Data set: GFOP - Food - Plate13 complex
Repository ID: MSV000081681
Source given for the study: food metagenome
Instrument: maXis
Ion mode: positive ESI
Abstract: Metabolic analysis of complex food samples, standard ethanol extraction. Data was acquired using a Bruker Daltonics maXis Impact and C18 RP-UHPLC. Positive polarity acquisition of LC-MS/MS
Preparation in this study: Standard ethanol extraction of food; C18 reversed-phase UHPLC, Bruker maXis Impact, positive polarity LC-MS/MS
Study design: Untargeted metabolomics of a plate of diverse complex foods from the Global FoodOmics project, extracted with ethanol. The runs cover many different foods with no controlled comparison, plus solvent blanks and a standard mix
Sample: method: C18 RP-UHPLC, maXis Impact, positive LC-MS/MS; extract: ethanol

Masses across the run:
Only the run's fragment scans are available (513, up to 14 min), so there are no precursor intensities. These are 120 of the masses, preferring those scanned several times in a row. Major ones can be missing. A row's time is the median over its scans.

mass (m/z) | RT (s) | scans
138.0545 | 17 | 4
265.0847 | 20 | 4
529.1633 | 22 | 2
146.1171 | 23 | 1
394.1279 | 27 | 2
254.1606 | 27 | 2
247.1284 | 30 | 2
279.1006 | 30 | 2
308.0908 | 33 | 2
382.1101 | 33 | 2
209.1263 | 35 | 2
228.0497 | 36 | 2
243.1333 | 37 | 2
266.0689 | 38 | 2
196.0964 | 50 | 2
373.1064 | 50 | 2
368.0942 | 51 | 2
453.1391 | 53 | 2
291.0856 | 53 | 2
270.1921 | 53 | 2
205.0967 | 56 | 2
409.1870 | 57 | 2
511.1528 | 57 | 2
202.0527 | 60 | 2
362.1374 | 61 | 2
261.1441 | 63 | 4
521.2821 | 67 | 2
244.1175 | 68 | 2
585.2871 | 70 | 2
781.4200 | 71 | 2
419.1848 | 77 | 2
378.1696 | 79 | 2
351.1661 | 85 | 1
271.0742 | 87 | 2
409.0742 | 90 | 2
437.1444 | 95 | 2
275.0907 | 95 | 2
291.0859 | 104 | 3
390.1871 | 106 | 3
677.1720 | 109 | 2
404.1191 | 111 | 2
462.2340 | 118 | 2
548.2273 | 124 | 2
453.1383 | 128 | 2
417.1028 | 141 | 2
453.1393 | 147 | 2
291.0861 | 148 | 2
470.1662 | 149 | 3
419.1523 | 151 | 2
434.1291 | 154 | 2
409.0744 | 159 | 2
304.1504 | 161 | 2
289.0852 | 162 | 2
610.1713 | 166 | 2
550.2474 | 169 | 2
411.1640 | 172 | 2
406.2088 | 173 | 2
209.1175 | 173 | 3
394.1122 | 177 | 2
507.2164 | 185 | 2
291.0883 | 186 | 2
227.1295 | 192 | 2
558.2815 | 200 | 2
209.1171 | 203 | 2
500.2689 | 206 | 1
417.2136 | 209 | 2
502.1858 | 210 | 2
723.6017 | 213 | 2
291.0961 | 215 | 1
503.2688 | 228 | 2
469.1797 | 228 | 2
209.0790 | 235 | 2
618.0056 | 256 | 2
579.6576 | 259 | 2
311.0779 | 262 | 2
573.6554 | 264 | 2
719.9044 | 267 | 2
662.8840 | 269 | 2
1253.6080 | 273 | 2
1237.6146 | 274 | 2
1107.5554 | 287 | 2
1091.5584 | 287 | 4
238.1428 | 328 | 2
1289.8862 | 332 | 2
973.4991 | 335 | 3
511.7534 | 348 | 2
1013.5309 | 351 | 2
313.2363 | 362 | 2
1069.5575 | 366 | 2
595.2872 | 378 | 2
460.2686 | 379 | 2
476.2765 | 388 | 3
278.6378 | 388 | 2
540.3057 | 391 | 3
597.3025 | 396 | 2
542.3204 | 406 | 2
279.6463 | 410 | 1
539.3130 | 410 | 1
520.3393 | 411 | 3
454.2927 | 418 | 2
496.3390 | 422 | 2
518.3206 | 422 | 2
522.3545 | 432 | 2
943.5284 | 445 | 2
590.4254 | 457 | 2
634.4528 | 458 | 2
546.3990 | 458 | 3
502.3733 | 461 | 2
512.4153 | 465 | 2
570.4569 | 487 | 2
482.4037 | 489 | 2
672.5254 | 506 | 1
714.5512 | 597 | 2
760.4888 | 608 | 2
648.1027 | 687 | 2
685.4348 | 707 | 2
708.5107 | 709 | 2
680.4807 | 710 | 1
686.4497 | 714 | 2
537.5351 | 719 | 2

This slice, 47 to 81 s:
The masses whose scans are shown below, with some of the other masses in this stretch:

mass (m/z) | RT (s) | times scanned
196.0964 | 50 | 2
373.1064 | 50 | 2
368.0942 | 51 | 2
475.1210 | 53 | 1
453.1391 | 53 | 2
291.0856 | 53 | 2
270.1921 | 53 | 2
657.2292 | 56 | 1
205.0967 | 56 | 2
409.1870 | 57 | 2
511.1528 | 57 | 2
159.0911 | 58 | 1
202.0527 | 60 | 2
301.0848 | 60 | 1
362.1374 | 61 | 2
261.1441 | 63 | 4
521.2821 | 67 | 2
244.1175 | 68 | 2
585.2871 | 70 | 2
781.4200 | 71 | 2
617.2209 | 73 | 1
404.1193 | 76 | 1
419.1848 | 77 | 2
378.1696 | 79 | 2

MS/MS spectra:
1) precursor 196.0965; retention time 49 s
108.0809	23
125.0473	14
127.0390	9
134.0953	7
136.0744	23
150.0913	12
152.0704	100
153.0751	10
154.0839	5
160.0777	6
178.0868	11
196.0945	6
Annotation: The ion is C10H14NO3+. (p = 0.99).
Annotated peaks: 108.0809: C7H10N+ (C3H4O3 lost); 125.0473: C6H7NO2+•; 127.0390: C6H7O3+ (C4H7N lost); 134.0953: C9H12N+ (CH2O3 lost); 136.0744: C8H10NO+ (C2H4O2 lost); 150.0913: C9H12NO+ (CH2O2 lost); 152.0704: C8H10NO2+ (C2H4O lost); 178.0868: C10H12NO2+ (H2O lost); 196.0945: C10H14NO3+ precursor

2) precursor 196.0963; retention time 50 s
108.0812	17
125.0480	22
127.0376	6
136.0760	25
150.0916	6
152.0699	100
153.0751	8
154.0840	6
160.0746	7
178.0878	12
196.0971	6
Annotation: The ion is C10H14NO3+. (p = 0.99).
Annotated peaks: 108.0812: C7H10N+ (C3H4O3 lost); 125.0480: C6H7NO2+•; 127.0376: C6H7O3+ (C4H7N lost); 136.0760: C8H10NO+ (C2H4O2 lost); 150.0916: C9H12NO+ (CH2O2 lost); 152.0699: C8H10NO2+ (C2H4O lost); 160.0746: C10H10NO+ (2 H2O lost); 196.0971: C10H14NO3+ precursor

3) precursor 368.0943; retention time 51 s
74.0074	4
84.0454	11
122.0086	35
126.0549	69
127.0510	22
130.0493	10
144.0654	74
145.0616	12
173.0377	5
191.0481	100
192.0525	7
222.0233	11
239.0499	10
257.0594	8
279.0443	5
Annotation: Small ions: 144.0654 C6H10NO3+, 130.0493 C5H8NO3+, 84.0454 C4H6NO+.

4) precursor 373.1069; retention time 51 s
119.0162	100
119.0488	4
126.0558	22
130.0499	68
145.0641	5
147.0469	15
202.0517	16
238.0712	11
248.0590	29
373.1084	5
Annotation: Small ions: 130.0499 C5H8NO3+, 126.0558 C6H8NO2+.

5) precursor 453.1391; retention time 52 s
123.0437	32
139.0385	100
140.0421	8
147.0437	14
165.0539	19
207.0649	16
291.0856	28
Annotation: [M+H]+ of C21H24O11; a weak lead is Catechin 7-O-glucopyranoside, OCC1OC(Oc2cc(O)c3c(c2)OC(c2ccc(O)c(O)c2)C(O)C3)C(O)C(O)C1O or something close to it. (p = 0.53). Class: Flavonoids.
Candidates for C21H24O11 [M+H]+, with the chance of each: 0.32 Catechin 7-O-glucopyranoside, OCC1OC(Oc2cc(O)c3c(c2)OC(c2ccc(O)c(O)c2)C(O)C3)C(O)C(O)C1O; 0.17 Catechin-5-O-glucoside, OCC1OC(Oc2cc(O)cc3c2CC(O)C(c2ccc(O)c(O)c2)O3)C(O)C(O)C1O; 0.07 Catechin 4'-O-glucopyranoside, OCC1OC(Oc2ccc(C3Oc4cc(O)cc(O)c4CC3O)cc2O)C(O)C(O)C1O; 0.05 Catechin 3'-glucoside, OCC1OC(Oc2cc(C3Oc4cc(O)cc(O)c4CC3O)ccc2O)C(O)C(O)C1O; 0.39 none of these
Annotated peaks: 123.0437: C7H7O2+; 139.0385: C7H7O3+; 147.0437: C9H7O2+; 165.0539: C9H9O3+; 207.0649: C11H11O4+; 291.0856: C15H15O6+

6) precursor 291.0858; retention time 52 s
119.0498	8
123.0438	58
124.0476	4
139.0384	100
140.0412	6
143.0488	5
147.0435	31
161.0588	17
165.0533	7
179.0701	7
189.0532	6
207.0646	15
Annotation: epicatechin, C15H14O6, [M+H]+, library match (level 2). SMILES Oc1cc(O)c2c(c1)OC(c1ccc(O)c(O)c1)C(O)C2 Could also be 3`,4,4`,5,7-Pentahydroxyflavan (Oc1cc(O)c2c(c1)OC(c1ccc(O)c(O)c1)CC2O). Class: Phenylpropanoids and polyketides / Flavonoids.
Annotated peaks: 119.0498: C8H7O+; 123.0438: C7H7O2+; 139.0384: C7H7O3+; 143.0488: C10H7O+; 147.0435: C9H7O2+; 161.0588: C10H9O2+; 165.0533: C9H9O3+; 179.0701: C10H11O3+; 189.0532: C11H9O3+; 207.0646: C11H11O4+ (C4H4O2 lost)

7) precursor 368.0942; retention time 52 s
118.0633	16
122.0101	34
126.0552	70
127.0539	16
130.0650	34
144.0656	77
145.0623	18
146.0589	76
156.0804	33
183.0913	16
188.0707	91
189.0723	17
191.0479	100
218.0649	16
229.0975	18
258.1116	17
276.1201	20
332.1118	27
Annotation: Small ions: 156.0804 C11H10N+, 144.0656 C6H10NO3+, 130.0650 C9H8N+, 127.0539 C10H7+, 126.0552 C6H8NO2+. Often a marker: 130.0650 (indole methylene); isomers are possible.

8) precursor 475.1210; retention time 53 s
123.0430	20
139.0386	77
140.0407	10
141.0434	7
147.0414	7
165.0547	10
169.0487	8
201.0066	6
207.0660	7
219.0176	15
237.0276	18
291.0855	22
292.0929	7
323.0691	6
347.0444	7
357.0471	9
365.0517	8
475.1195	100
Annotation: Appears at about the same time as scan 5, and the two masses fit one molecule, C21H24O11, as [M+H]+ there and [M+Na]+ here. The ion is then C21H24NaO11+.
Annotated peaks: 123.0430: C7H7O2+; 139.0386: C7H7O3+; 147.0414: C7H8NaO2+; 165.0547: C9H9O3+; 169.0487: C8H9O4+; 207.0660: C11H11O4+; 357.0471: C14H13O11+; 365.0517: C16H13O10+; 475.1195: C21H24NaO11+ precursor

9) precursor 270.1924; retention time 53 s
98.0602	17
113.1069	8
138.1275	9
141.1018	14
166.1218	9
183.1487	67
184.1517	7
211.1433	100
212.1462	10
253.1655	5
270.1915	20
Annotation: Likely formula C12H23N5O2 ([M+H]+, ion C12H24N5O2+). (p = 0.97). Class: Carboxylic acids and derivatives.
Candidates for C12H23N5O2 [M+H]+, with the chance of each: 0.44 cyclo(L-Leu-Arg), CC(C)CC1NC(=O)C(CCCNC(=N)N)NC1=O; 0.07 CCC(C)C1NC(=O)C(CCCNC(=N)N)NC1=O (in silico); 0.49 none of these
Annotated peaks: 98.0602: C5H8NO+; 113.1069: C6H13N2+; 138.1275: C9H16N+; 141.1018: C7H13N2O+; 166.1218: C10H16NO+; 183.1487: C10H19N2O+ (C2H5N3O lost); 211.1433: C11H19N2O2+ (CH5N3 lost); 253.1655: C12H21N4O2+ (NH3 lost); 270.1915: C12H24N5O2+ precursor

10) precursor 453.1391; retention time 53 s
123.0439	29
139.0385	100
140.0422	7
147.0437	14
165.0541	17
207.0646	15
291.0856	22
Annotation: [M+H]+ of C21H24O11; a weak lead is Catechin 7-O-glucopyranoside, OCC1OC(Oc2cc(O)c3c(c2)OC(c2ccc(O)c(O)c2)C(O)C3)C(O)C(O)C1O or something close to it. (p = 0.53).
Candidates for C21H24O11 [M+H]+, with the chance of each: 0.32 Catechin 7-O-glucopyranoside, OCC1OC(Oc2cc(O)c3c(c2)OC(c2ccc(O)c(O)c2)C(O)C3)C(O)C(O)C1O; 0.17 Catechin-5-O-glucoside, OCC1OC(Oc2cc(O)cc3c2CC(O)C(c2ccc(O)c(O)c2)O3)C(O)C(O)C1O; 0.07 Catechin 4'-O-glucopyranoside, OCC1OC(Oc2ccc(C3Oc4cc(O)cc(O)c4CC3O)cc2O)C(O)C(O)C1O; 0.05 Catechin 3'-glucoside, OCC1OC(Oc2cc(C3Oc4cc(O)cc(O)c4CC3O)ccc2O)C(O)C(O)C1O; 0.39 none of these
Annotated peaks: 123.0439: C7H7O2+; 139.0385: C7H7O3+; 147.0437: C9H7O2+; 165.0541: C9H9O3+; 207.0646: C11H11O4+; 291.0856: C15H15O6+

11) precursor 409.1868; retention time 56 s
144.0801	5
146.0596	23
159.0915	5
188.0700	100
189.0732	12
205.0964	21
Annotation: The ion is C22H25N4O4+. (p = 0.99). Class: Indoles and derivatives.
Annotated peaks: 144.0801: C10H10N+; 146.0596: C9H8NO+; 159.0915: C10H11N2+; 188.0700: C11H10NO2+; 205.0964: C11H13N2O2+

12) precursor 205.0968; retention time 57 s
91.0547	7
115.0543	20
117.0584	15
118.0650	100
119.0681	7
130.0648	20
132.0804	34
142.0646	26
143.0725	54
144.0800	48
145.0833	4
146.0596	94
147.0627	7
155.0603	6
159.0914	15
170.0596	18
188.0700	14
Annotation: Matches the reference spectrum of Tryptophan. Formula C11H12N2O2, ion [M+H]+, structure c1ccc2[nH]cc(CC(N)C(=O)O)c2c1. (Indoles and derivatives).
Annotated peaks: 91.0547: C7H7+; 115.0543: C9H7+ (C2H6N2O2 lost); 118.0650: C8H8N+ (C3H5NO2 lost); 130.0648: C9H8N+ indolylmethyl (quinolinium); 132.0804: C9H10N+ (C2H3NO2 lost); 142.0646: C10H8N+ (CH5NO2 lost); 143.0725: C10H9N+•; 144.0800: C10H10N+ (CH3NO2 lost); 146.0596: C9H8NO+ (C2H5NO lost); 159.0914: C10H11N2+ tryptophan immonium; 170.0596: C11H8NO+ (H2O + NH3 lost); 188.0700: C11H10NO2+ (NH3 lost)

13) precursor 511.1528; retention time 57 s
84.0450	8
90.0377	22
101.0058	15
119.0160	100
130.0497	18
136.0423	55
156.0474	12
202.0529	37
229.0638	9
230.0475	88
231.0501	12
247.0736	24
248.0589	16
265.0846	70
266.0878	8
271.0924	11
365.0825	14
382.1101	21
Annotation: Likely formula C18H30N4O9S2 ([M+H]+, ion C18H31N4O9S2+). (p = 0.88). Class: Carboxylic acids and derivatives.
Candidates for C18H30N4O9S2 [M+H]+, with the chance of each: 0.20 CSCC(NC(=O)CCC(NC(=O)C(CSC)NC(=O)CCC(N)C(=O)O)C(=O)O)C(=O)O (in silico); 0.80 none of these
Annotated peaks: 84.0450: C4H6NO+; 90.0377: C3H8NS+; 101.0058: C4H5OS+; 119.0160: C4H7O2S+; 130.0497: C5H8NO3+; 136.0423: C4H10NO2S+; 156.0474: C7H10NOS+; 202.0529: C8H12NO3S+; 230.0475: C9H12NO4S+; 248.0589: C9H14NO5S+; 365.0825: C13H21N2O6S2+; 382.1101: C13H24N3O6S2+

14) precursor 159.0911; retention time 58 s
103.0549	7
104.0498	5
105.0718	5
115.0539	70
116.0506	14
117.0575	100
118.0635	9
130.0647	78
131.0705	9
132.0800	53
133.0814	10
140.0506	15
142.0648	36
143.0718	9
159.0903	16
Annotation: Likely formula C10H10N2 ([M+H]+, ion C10H11N2+). (p = 0.94). Class: Indoles and derivatives.
Candidates for C10H10N2 [M+H]+, with the chance of each: 0.39 1,2,3,4-tetrahydropyrrolo[2,3-b]indole, c1ccc2c3c([nH]c2c1)NCC3; 0.10 3-(aziridin-2-yl)-1H-indole, c1ccc2c(C3CN3)c[nH]c2c1; 0.06 2-(1H-indol-3-yl)ethanimine, N=CCc1c[nH]c2ccccc12; 0.45 none of these
Annotated peaks: 103.0549: C8H7+ (C2H4N2 lost); 104.0498: C7H6N+ (C3H5N lost); 115.0539: C9H7+ (CH4N2 lost); 117.0575: C8H7N+•; 130.0647: C9H8N+ (CH3N lost); 132.0800: C9H10N+ (HCN lost); 142.0648: C10H8N+ (NH3 lost); 159.0903: C10H11N2+ precursor

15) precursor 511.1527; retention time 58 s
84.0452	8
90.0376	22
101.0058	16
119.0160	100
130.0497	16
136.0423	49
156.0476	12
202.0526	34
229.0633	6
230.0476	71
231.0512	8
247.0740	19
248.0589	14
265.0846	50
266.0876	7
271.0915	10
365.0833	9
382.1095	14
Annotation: Likely formula C18H30N4O9S2 ([M+H]+, ion C18H31N4O9S2+). (p = 0.88). Class: Carboxylic acids and derivatives.
Candidates for C18H30N4O9S2 [M+H]+, with the chance of each: 0.20 CSCC(NC(=O)CCC(NC(=O)C(CSC)NC(=O)CCC(N)C(=O)O)C(=O)O)C(=O)O (in silico); 0.80 none of these
Annotated peaks: 84.0452: C4H6NO+; 90.0376: C3H8NS+; 101.0058: C4H5OS+; 119.0160: C4H7O2S+; 130.0497: C5H8NO3+; 136.0423: C4H10NO2S+; 156.0476: C7H10NOS+; 202.0526: C8H12NO3S+; 230.0476: C9H12NO4S+; 248.0589: C9H14NO5S+; 365.0833: C13H21N2O6S2+; 382.1095: C13H24N3O6S2+

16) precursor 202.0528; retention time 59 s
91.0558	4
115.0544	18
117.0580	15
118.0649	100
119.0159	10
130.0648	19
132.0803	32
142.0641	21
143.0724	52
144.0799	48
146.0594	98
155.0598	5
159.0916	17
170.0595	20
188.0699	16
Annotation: Unassigned.

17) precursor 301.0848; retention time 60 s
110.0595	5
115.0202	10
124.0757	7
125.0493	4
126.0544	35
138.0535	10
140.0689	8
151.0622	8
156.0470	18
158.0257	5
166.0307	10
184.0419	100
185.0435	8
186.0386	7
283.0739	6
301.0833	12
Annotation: Likely formula C12H16N2O5S ([M+H]+, ion C12H17N2O5S+). (p = 0.93). Class: Carboxylic acids and derivatives.
Annotated peaks: 110.0595: C6H8NO+; 115.0202: C5H7OS+; 124.0757: C7H10NO+; 126.0544: C6H8NO2+; 156.0470: C7H10NOS+; 158.0257: C6H8NO2S+; 184.0419: C8H10NO2S+; 186.0386: C7H8NO5+; 283.0739: C12H15N2O4S+ (H2O lost); 301.0833: C12H17N2O5S+ precursor

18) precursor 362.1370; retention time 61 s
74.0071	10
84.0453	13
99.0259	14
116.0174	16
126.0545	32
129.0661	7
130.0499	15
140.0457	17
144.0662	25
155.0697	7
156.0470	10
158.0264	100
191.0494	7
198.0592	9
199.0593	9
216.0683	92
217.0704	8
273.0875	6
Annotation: Ion formula probably C14H24N3O6S+. (p = 0.54).
Annotated peaks: 84.0453: C4H6NO+; 99.0259: C5H7S+; 116.0174: C4H6NOS+; 126.0545: C6H8NO2+; 129.0661: C5H9N2O2+; 130.0499: C5H8NO3+; 140.0457: C5H6N3O2+; 144.0662: C6H10NO3+; 155.0697: C8H11O3+; 156.0470: C7H10NOS+; 158.0264: C6H8NO2S+; 198.0592: C9H12NO2S+; 199.0593: C9H11O5+; 216.0683: C9H14NO3S+

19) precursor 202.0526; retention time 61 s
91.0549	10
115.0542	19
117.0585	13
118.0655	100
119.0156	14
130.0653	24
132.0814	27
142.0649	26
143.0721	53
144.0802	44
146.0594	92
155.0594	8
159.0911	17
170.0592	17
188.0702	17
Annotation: Small ions: 91.0549 C7H7+.

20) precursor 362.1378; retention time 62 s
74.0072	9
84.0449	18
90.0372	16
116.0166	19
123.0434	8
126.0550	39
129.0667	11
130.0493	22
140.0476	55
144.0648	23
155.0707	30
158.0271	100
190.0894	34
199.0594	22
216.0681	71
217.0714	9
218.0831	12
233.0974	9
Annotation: Ion formula probably C14H24N3O6S+. (p = 0.54).
Annotated peaks: 84.0449: C4H6NO+; 90.0372: C3H8NS+; 116.0166: C4H6NOS+; 123.0434: C7H7O2+; 126.0550: C6H8NO2+; 129.0667: C5H9N2O2+; 130.0493: C5H8NO3+; 144.0648: C6H10NO3+; 155.0707: C8H11O3+; 158.0271: C6H8NO2S+; 190.0894: C8H16NO2S+; 199.0594: C9H11O5+; 216.0681: C9H14NO3S+; 218.0831: C9H16NO3S+

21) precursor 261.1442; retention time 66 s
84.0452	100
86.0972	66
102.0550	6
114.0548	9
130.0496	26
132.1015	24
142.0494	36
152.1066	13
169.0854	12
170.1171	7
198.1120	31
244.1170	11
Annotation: gamma-Glutamylleucine, CC(C)CC(NC(=O)CCC(N)C(=O)O)C(=O)O or a close isomer (C11H20N2O5, [M+H]+). (p = 0.91).
Candidates for C11H20N2O5 [M+H]+, with the chance of each: 0.48 gamma-Glutamylleucine, CC(C)CC(NC(=O)CCC(N)C(=O)O)C(=O)O; 0.05 gamma-Glu-Ile, CCC(C)C(NC(=O)CCC(N)C(=O)O)C(=O)O; 0.04 CC(C)CC(NC(CCC(N)=O)C(=O)O)C(=O)O; 0.03 Glu-Leu, CC(C)CC(NC(=O)C(N)CCC(=O)O)C(=O)O; 0.40 none of these
Annotated peaks: 84.0452: C4H6NO+; 86.0972: C5H12N+; 102.0550: C4H8NO2+; 114.0548: C5H8NO2+; 130.0496: C5H8NO3+; 132.1015: C6H14NO2+; 142.0494: C6H8NO3+; 152.1066: C9H14NO+; 169.0854: C9H13O3+ (C2H8N2O2 lost); 170.1171: C9H16NO2+ (C2H5NO3 lost); 198.1120: C10H16NO3+ (CH5NO2 lost); 244.1170: C11H18NO5+ (NH3 lost)

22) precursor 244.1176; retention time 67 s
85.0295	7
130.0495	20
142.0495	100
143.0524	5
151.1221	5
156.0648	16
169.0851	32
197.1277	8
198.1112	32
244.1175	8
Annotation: Comes out with scan 21, and together they fit one molecule, C11H20N2O5, as [M+H]+ there and [M+H-NH3]+ here. So this ion is probably C11H18NO5+.
Annotated peaks: 130.0495: C5H8NO3+; 142.0495: C6H8NO3+; 156.0648: C7H10NO3+ (C4H8O2 lost); 169.0851: C9H13O3+ (C2H5NO2 lost); 198.1112: C10H16NO3+ (CH2O2 lost); 244.1175: C11H18NO5+ precursor

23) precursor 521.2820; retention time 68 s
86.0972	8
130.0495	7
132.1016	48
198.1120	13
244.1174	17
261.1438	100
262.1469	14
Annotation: Comes out with scan 21, and the two masses fit one molecule, C11H20N2O5, as [M+H]+ there and [2M+H]+ here. The ion is then C22H41N4O10+.
Annotated peaks: 86.0972: C5H12N+; 130.0495: C5H8NO3+; 132.1016: C6H14NO2+; 198.1120: C10H16NO3+; 244.1174: C11H18NO5+; 261.1438: C11H21N2O5+

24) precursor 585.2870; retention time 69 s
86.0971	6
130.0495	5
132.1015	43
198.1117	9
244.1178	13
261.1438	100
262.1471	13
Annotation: Small ions: 130.0495 C5H8NO3+, 86.0971 C5H12N+.

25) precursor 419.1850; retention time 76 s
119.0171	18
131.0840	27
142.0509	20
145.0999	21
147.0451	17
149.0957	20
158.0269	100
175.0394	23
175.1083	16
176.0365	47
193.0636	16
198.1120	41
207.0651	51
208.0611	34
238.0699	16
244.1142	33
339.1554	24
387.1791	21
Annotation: No annotation.

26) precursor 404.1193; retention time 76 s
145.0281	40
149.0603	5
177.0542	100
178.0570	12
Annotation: O-Feruloylgalactaric acid, COc1cc(C=CC(=O)OC(C(=O)O)C(O)C(O)C(O)C(=O)O)ccc1O or a close isomer (C16H18O11, [M+NH4]+). (p = 0.95). Class: Organooxygen compounds.
Candidates for C16H18O11 [M+NH4]+, with the chance of each: 0.41 O-Feruloylgalactaric acid, COc1cc(C=CC(=O)OC(C(=O)O)C(O)C(O)C(O)C(=O)O)ccc1O; 0.59 none of these
Annotated peaks: 145.0281: C9H5O2+; 149.0603: C9H9O2+; 177.0542: C10H9O3+

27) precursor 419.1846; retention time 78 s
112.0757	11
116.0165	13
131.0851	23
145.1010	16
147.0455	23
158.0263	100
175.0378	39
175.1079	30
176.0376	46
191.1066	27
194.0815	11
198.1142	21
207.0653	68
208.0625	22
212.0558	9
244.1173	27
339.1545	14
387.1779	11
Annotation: Small ions: 145.1010 C11H13+, 131.0851 C10H11+.

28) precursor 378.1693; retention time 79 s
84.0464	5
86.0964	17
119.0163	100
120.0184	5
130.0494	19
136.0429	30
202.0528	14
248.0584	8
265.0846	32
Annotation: Likely formula C15H27N3O6S ([M+H]+, ion C15H28N3O6S+). (p = 0.97). Class: Carboxylic acids and derivatives.
Annotated peaks: 86.0964: C5H12N+; 119.0163: C4H7O2S+; 130.0494: C5H8NO3+; 136.0429: C4H10NO2S+; 202.0528: C8H12NO3S+; 248.0584: C9H14NO5S+; 265.0846: C9H17N2O5S+

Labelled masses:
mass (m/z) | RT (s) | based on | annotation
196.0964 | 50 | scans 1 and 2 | C10H14NO3+
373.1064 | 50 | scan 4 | unassigned
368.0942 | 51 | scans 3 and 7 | unassigned
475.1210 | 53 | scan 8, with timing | probably [M+Na]+ of the molecule that gives 453.1391 (tentatively Catechin 7-O-glucopyranoside or an isomer)
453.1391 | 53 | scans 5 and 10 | tentatively Catechin 7-O-glucopyranoside or an isomer, C21H24O11 [M+H]+
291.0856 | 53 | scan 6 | putatively epicatechin or an isomer, C15H14O6 [M+H]+
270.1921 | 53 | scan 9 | probably C12H23N5O2 [M+H]+
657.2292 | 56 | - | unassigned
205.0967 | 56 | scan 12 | putatively Tryptophan, C11H12N2O2 [M+H]+
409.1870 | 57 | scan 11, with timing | probably [2M+H]+ of the molecule that gives 205.0967 (putatively Tryptophan)
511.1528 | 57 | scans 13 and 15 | probably C18H30N4O9S2 [M+H]+
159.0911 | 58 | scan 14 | probably C10H10N2 [M+H]+
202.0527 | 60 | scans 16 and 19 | unassigned
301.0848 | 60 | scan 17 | probably C12H16N2O5S [M+H]+
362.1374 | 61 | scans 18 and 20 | tentatively C14H24N3O6S+
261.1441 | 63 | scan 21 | gamma-Glutamylleucine or an isomer, C11H20N2O5 [M+H]+
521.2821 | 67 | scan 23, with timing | probably [2M+H]+ of the molecule that gives 261.1441 (gamma-Glutamylleucine or an isomer)
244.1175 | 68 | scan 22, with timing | probably [M+H-NH3]+ of the molecule that gives 261.1441 (gamma-Glutamylleucine or an isomer)
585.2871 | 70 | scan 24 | unassigned
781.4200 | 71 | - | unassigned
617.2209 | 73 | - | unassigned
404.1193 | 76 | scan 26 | O-Feruloylgalactaric acid or an isomer, C16H18O11 [M+NH4]+
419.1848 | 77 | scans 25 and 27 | unassigned
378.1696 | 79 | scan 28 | probably C15H27N3O6S [M+H]+

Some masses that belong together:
- At 53 s, 2 masses probably come from one molecule, tentatively Catechin 7-O-glucopyranoside or an isomer (C21H24O11): 453.1391 [M+H]+ and 475.1210 [M+Na]+.
- At 56 s, 2 masses probably come from one molecule, putatively Tryptophan (C11H12N2O2): 205.0967 [M+H]+ and 409.1870 [2M+H]+.
- At 63 s, 3 masses probably come from one molecule, gamma-Glutamylleucine or an isomer (C11H20N2O5): 261.1441 [M+H]+, 521.2821 [2M+H]+ and 244.1175 [M+H-NH3]+.